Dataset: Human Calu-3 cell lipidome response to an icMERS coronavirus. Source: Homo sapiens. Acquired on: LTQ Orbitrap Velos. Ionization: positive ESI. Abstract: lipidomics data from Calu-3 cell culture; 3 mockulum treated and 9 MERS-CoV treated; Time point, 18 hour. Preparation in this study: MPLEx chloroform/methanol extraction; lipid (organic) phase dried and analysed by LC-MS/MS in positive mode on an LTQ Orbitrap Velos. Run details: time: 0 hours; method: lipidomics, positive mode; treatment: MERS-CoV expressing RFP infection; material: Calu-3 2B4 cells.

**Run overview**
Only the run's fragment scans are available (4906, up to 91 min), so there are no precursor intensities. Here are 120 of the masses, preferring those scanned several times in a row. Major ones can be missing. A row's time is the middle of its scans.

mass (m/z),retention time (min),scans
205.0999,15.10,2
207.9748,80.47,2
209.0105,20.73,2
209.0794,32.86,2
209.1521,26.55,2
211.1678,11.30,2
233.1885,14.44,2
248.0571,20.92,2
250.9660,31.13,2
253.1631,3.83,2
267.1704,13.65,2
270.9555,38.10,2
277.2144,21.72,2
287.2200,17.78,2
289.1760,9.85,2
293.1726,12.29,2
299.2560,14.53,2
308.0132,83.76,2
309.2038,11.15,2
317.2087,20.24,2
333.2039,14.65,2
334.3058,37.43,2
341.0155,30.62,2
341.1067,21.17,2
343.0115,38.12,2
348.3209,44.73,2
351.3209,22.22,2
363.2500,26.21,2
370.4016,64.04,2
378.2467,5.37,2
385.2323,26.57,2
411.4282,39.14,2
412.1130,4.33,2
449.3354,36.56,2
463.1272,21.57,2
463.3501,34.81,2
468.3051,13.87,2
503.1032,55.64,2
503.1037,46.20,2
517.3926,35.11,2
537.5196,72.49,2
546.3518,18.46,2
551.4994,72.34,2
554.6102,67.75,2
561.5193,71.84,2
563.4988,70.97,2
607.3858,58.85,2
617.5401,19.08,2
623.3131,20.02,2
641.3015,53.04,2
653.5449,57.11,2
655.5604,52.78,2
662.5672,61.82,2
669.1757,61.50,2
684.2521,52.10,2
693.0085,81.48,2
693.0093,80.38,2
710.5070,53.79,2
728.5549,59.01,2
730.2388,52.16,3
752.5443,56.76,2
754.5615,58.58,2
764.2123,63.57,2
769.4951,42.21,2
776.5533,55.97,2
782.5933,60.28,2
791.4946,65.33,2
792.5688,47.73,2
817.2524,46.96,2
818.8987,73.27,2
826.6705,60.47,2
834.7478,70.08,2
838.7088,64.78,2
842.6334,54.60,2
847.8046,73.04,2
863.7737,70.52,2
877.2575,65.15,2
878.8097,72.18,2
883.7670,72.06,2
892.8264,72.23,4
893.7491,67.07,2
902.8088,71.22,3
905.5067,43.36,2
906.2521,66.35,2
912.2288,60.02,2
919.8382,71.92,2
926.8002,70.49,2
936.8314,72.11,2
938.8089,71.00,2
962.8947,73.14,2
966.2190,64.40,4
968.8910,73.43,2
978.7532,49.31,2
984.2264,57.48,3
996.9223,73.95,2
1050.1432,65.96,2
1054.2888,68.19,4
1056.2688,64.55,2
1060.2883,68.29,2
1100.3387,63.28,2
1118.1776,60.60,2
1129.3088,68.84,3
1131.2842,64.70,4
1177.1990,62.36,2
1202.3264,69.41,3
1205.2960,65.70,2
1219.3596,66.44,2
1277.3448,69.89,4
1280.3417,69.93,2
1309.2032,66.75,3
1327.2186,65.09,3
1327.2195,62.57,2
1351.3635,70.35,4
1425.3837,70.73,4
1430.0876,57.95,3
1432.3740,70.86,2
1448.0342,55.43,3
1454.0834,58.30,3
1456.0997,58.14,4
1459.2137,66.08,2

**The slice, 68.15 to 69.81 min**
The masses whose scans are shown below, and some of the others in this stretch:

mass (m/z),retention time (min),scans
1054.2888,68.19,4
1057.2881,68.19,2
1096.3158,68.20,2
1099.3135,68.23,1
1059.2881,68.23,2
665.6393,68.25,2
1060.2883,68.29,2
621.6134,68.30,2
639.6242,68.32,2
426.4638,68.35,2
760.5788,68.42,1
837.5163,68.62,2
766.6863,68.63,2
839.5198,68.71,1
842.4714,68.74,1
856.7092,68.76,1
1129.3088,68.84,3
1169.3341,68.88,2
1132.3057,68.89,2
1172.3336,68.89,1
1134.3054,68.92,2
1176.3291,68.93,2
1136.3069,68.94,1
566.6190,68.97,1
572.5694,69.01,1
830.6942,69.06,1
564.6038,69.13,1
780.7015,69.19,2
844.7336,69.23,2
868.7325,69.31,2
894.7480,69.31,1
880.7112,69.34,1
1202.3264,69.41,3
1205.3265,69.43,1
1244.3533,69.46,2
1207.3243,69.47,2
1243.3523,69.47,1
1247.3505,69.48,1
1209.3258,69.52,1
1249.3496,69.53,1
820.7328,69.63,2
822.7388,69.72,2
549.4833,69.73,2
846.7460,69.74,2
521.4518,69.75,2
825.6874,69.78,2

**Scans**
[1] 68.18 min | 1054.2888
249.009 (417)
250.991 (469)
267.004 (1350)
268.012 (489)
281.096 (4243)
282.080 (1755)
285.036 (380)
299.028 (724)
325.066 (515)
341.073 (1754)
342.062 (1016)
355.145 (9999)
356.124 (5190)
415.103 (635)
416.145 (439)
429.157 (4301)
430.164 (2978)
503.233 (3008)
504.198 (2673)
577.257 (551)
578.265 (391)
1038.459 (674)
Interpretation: Reads as siloxane background ion. This scan alone may not settle the call.

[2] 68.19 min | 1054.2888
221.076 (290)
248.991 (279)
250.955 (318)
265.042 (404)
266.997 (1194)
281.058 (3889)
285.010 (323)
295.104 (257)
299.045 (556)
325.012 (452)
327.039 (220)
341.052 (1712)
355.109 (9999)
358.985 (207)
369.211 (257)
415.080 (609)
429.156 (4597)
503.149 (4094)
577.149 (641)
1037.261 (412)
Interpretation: Reads as siloxane background ion. This scan alone may not settle the call.

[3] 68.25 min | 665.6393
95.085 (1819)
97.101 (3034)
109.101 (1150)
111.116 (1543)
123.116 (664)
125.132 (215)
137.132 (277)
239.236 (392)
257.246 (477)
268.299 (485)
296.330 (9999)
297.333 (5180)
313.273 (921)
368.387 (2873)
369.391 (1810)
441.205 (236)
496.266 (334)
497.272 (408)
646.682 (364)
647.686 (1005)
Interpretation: Ion formula probably C43H85O4+. This scan alone may not settle the call. Much of the strong signal is not assigned to this ion.

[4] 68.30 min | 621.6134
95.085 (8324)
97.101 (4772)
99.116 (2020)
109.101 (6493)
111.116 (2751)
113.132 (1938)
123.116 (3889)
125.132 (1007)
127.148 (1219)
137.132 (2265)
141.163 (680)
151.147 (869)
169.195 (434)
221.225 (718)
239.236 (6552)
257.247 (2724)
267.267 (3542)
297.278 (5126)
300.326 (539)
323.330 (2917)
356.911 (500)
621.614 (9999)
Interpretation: Candidate ion formulas, none certain: C41H81O3+ 0.84. Top candidate: [M+H]+ of C41H80O3. Under C41H81O3+: assigned product ions: 323.330 C22H43O+, 297.278 C19H37O2+, 267.267 C18H35O+, 257.247 C16H33O2+, 239.236 C16H31O+, 221.225 C16H29+, 169.195 C12H25+, 151.147 C11H19+, 141.163 C10H21+, 137.132 C10H17+, 127.148 C9H19+, 125.132 C9H17+, 123.116 C9H15+, 113.132 C8H17+, 111.116 C8H15+, 109.101 C8H13+, 99.116 C7H15+, 97.101 C7H13+, 95.085 C7H11+.

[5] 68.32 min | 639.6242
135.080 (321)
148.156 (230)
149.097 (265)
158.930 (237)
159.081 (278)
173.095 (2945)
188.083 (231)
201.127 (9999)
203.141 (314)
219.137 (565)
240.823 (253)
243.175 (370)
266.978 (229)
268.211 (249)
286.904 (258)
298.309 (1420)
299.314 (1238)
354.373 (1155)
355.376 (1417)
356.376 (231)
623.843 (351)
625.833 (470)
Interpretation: Candidate ion formulas, none certain: C41H83O4+ 0.47.

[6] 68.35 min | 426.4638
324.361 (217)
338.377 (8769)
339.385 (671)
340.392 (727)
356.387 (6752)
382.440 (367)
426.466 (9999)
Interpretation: Composition C28H60NO+; not identified further. Likely class: Organonitrogen compounds.
Fragment ions: 426.466 = C28H60NO+ precursor | 382.440 = C26H56N+ loss of C2H4O | 356.387 = C23H50NO+ loss of C5H10 | 340.392 = C23H50N+ loss of C5H10O | 338.377 = C23H48N+ loss of C5H12O

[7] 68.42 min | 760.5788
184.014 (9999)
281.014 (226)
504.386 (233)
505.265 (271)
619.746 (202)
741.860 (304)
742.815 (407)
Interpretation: Composition C42H83NO8P+; not identified further.

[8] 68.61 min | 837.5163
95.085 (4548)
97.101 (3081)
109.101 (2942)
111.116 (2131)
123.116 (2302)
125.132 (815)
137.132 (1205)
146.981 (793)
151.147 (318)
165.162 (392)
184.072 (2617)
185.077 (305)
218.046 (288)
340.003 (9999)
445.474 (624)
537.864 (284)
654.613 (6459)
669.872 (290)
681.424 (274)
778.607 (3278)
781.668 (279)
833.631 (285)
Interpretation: Low-mass fragments fit 137.132 C10H17+, 125.132 C9H17+, 123.116 C9H15+, 111.116 C8H15+, 109.101 C8H13+, 97.101 C7H13+, 95.085 C7H11+.

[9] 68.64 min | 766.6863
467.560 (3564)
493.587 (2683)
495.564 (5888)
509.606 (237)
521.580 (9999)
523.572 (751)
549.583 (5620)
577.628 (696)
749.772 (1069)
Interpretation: Composition C47H92NO6+; not identified further. This scan alone may not settle the call. Much of the strong signal is not assigned to this ion.

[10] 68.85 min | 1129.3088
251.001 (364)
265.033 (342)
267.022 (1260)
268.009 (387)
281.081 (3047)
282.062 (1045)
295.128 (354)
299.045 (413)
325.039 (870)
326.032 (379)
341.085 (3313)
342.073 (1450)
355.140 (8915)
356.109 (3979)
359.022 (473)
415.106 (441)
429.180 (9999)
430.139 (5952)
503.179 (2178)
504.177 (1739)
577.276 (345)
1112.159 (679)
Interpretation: Reads as siloxane background ion. This scan alone may not settle the call.

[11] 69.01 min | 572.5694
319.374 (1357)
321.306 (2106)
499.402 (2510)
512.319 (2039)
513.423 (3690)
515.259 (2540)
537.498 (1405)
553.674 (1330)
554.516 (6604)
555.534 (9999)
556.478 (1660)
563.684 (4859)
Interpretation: Ion formula probably C37H75NNaO+. This ion alone may not settle the call.

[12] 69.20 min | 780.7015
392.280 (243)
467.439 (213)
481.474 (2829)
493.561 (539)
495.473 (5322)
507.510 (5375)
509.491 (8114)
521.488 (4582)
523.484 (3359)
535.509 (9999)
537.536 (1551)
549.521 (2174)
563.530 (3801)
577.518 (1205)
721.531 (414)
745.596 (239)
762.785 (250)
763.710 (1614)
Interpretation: Ion formula probably C48H94NO6+.
Fragment ions: 577.518 = C37H69O4+ | 549.521 = C36H69O3+ | 535.509 = C35H67O3+ | 509.491 = C33H65O3+ | 507.510 = C34H67O2+

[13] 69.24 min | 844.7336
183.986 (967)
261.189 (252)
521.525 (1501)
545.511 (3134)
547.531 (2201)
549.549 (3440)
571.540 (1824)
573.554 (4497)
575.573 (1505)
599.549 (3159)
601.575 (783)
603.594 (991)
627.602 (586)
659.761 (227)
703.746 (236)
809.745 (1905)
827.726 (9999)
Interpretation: Ion formula probably C53H98NO6+.

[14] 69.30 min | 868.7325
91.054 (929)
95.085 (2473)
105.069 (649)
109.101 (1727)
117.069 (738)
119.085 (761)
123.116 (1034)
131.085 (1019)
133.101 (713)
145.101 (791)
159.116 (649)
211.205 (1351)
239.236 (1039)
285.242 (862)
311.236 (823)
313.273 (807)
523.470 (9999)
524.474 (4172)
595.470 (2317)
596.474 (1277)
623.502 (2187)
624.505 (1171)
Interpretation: Level 3: TG 52:6 | C55H94O6 | [M+NH4]+. Sum composition; the individual chains are not resolved.
Fragment ions: 623.502 = C41H67O4+ | 595.470 = C39H63O4+ | 523.470 = C33H63O4+ | 313.273 = C19H37O3+ | 311.236 = C22H31O+ | 285.242 = C17H33O3+ | 239.236 = C16H31O+ | 211.205 = C14H27O+ | 159.116 = C12H15+ | 145.101 = C11H13+ | 133.101 = C10H13+ | 131.085 = C10H11+ | 123.116 = C9H15+ | 119.085 = C9H11+ | 117.069 = C9H9+ | 109.101 = C8H13+ | 105.069 = C8H9+ | 95.085 = C7H11+ | 91.054 = C7H7+

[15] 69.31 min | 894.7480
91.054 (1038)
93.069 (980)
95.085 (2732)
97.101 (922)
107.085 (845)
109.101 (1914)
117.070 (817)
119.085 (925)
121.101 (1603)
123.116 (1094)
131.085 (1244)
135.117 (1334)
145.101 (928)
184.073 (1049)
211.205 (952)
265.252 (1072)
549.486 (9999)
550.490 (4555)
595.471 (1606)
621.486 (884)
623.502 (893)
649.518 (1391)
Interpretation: triacylglycerol; TG 54:7; C57H96O6; [M+NH4]+.
Fragment ions: 649.518 = C43H69O4+ | 623.502 = C41H67O4+ | 621.486 = C41H65O4+ | 595.471 = C39H63O4+ | 549.486 = C35H65O4+ | 265.252 = C18H33O+ | 211.205 = C14H27O+ | 145.101 = C11H13+ | 135.117 = C10H15+ | 131.085 = C10H11+ | 123.116 = C9H15+ | 121.101 = C9H13+ | 119.085 = C9H11+ | 117.070 = C9H9+ | 109.101 = C8H13+ | 107.085 = C8H11+ | 97.101 = C7H13+ | 95.085 = C7H11+ | 93.069 = C7H9+ | 91.054 = C7H7+

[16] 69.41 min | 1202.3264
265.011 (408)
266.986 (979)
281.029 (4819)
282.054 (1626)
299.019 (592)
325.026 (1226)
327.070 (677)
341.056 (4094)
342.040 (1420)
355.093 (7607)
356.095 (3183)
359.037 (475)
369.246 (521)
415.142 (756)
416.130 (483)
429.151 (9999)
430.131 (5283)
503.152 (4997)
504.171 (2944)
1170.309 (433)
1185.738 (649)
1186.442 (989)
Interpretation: Reads as siloxane background ion. This scan alone may not settle the call.

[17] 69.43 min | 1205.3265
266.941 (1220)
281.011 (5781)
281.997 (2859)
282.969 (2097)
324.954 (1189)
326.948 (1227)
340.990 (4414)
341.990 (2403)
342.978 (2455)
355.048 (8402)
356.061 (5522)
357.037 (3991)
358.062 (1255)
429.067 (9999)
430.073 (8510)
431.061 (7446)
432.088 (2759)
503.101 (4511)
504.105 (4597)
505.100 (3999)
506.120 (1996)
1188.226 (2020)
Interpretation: Reads as siloxane background ion. This scan alone may not settle the call.

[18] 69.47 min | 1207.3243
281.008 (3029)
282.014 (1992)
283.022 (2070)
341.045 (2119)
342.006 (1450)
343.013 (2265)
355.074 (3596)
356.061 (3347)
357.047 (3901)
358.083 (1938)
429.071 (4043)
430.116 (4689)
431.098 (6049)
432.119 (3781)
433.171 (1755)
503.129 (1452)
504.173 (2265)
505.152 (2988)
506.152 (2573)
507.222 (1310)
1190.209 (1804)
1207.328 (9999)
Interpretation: Reads as siloxane background ion. This scan alone may not settle the call.

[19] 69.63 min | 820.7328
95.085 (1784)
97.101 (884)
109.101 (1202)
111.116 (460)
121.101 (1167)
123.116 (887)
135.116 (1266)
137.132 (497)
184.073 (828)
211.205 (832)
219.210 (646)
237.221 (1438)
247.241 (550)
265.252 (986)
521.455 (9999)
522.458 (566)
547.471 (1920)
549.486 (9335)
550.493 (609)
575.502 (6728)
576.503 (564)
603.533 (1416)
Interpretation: triacylglycerol; TG 48:2; C51H94O6; [M+NH4]+.
Fragment ions: 603.533 = C39H71O4+ | 575.502 = C37H67O4+ | 549.486 = C35H65O4+ | 547.471 = C35H63O4+ | 521.455 = C33H61O4+ | 265.252 = C18H33O+ | 247.241 = C18H31+ | 237.221 = C16H29O+ | 219.210 = C16H27+ | 211.205 = C14H27O+ | 137.132 = C10H17+ | 135.116 = C10H15+ | 123.116 = C9H15+ | 121.101 = C9H13+ | 111.116 = C8H15+ | 109.101 = C8H13+ | 97.101 = C7H13+ | 95.085 = C7H11+

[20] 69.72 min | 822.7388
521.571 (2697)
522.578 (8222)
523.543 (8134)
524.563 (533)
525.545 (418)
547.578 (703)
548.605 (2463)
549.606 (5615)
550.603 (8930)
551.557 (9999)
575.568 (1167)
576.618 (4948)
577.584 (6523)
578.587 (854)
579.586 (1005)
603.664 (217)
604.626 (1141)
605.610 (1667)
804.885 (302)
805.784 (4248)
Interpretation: Ion formula probably C51H98NO6+. What was isolated is the M+2 isotope of that ion.

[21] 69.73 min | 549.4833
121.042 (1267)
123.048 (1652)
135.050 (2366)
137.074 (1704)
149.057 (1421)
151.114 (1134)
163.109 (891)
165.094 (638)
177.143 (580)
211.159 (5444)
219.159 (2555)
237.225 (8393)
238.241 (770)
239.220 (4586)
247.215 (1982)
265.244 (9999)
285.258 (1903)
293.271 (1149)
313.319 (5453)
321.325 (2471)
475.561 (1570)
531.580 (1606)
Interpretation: Composition C35H65O4+; not identified further. This scan alone may not settle the call.

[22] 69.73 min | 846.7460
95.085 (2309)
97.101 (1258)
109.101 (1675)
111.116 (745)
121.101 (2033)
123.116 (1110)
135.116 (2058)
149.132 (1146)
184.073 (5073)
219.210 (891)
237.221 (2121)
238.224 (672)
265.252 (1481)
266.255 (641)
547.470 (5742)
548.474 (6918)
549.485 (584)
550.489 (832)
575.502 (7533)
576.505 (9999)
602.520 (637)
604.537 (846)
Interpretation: Level 3: TG 50:3 | C53H96O6 | [M+NH4]+.
Fragment ions: 575.502 = C37H67O4+ | 549.485 = C35H65O4+ | 547.470 = C35H63O4+ | 265.252 = C18H33O+ | 237.221 = C16H29O+ | 219.210 = C16H27+ | 149.132 = C11H17+ | 135.116 = C10H15+ | 123.116 = C9H15+ | 121.101 = C9H13+ | 111.116 = C8H15+ | 109.101 = C8H13+ | 97.101 = C7H13+ | 95.085 = C7H11+

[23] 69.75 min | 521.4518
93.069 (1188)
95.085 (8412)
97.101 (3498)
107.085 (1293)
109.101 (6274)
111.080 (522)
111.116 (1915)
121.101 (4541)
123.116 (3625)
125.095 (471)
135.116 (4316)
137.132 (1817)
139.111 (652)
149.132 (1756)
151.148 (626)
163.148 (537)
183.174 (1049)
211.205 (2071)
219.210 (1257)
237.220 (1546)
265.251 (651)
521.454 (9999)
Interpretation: Composition C33H61O4+; not identified further.
Fragment ions: 521.454 = C33H61O4+ precursor | 265.251 = C18H33O+ | 237.220 = C16H29O+ | 219.210 = C16H27+ | 211.205 = C14H27O+ | 183.174 = C12H23O+ | 163.148 = C12H19+ | 151.148 = C11H19+ | 149.132 = C11H17+ | 139.111 = C9H15O+ | 137.132 = C10H17+ | 135.116 = C10H15+ | 125.095 = C8H13O+ | 123.116 = C9H15+ | 121.101 = C9H13+ | 111.116 = C8H15+ | 111.080 = C7H11O+ | 109.101 = C8H13+ | 107.085 = C8H11+ | 97.101 = C7H13+ | 95.085 = C7H11+ | 93.069 = C7H9+

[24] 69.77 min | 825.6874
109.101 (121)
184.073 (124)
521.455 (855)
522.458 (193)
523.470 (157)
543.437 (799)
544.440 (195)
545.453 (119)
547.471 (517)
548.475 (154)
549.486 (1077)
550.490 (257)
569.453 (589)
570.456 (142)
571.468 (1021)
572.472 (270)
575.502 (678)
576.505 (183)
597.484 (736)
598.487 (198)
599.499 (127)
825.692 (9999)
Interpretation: Likely formula C51H94O6 ([M+Na]+, ion C51H94NaO6+). Likely class: Glycerolipids.
Fragment ions: 825.692 = C51H94NaO6+ precursor | 597.484 = C37H66NaO4+ | 575.502 = C37H67O4+ | 569.453 = C35H62NaO4+ | 549.486 = C35H65O4+ | 547.471 = C35H63O4+ | 523.470 = C33H63O4+ | 521.455 = C33H61O4+ | 109.101 = C8H13+

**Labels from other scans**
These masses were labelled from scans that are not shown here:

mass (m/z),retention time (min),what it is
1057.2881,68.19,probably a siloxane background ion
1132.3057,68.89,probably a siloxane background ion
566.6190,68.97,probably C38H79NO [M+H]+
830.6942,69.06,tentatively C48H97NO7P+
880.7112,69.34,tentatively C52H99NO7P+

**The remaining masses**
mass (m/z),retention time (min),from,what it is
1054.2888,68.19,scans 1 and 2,probably a siloxane background ion
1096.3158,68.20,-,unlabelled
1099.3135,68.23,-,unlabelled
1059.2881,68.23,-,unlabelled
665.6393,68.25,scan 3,tentatively C43H85O4+ (the spectrum may be mixed)
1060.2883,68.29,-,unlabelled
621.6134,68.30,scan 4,unlabelled
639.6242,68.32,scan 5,unlabelled
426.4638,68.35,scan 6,C28H60NO+
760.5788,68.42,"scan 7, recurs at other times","C42H83NO8P+ (perhaps background, or a peak's tail)"
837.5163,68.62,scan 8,unlabelled
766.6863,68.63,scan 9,probably C47H92NO6+ (the spectrum may be mixed)
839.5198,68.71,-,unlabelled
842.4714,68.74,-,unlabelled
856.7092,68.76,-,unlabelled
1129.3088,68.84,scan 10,probably a siloxane background ion
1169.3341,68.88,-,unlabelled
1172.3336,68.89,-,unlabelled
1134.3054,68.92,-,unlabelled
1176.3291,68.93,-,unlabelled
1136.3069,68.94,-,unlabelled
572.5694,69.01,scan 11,tentatively C37H75NNaO+
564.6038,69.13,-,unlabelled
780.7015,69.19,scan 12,tentatively C48H94NO6+
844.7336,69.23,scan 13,tentatively C53H98NO6+
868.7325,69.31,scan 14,"TG 52:6, C55H94O6 [M+NH4]+"
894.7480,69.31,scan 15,"TG 54:7, C57H96O6 [M+NH4]+"
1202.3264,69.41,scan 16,probably a siloxane background ion
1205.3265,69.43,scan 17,probably a siloxane background ion
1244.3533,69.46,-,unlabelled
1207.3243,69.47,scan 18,probably a siloxane background ion
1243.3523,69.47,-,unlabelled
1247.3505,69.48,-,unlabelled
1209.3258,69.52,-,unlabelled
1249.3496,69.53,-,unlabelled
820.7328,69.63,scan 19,"TG 48:2, C51H94O6 [M+NH4]+"
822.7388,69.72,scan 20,perhaps an isotope peak of C51H98NO6+
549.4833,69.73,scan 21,probably C35H65O4+
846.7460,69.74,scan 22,"TG 50:3, C53H96O6 [M+NH4]+"
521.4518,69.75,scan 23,C33H61O4+
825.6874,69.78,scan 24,probably C51H94O6 [M+Na]+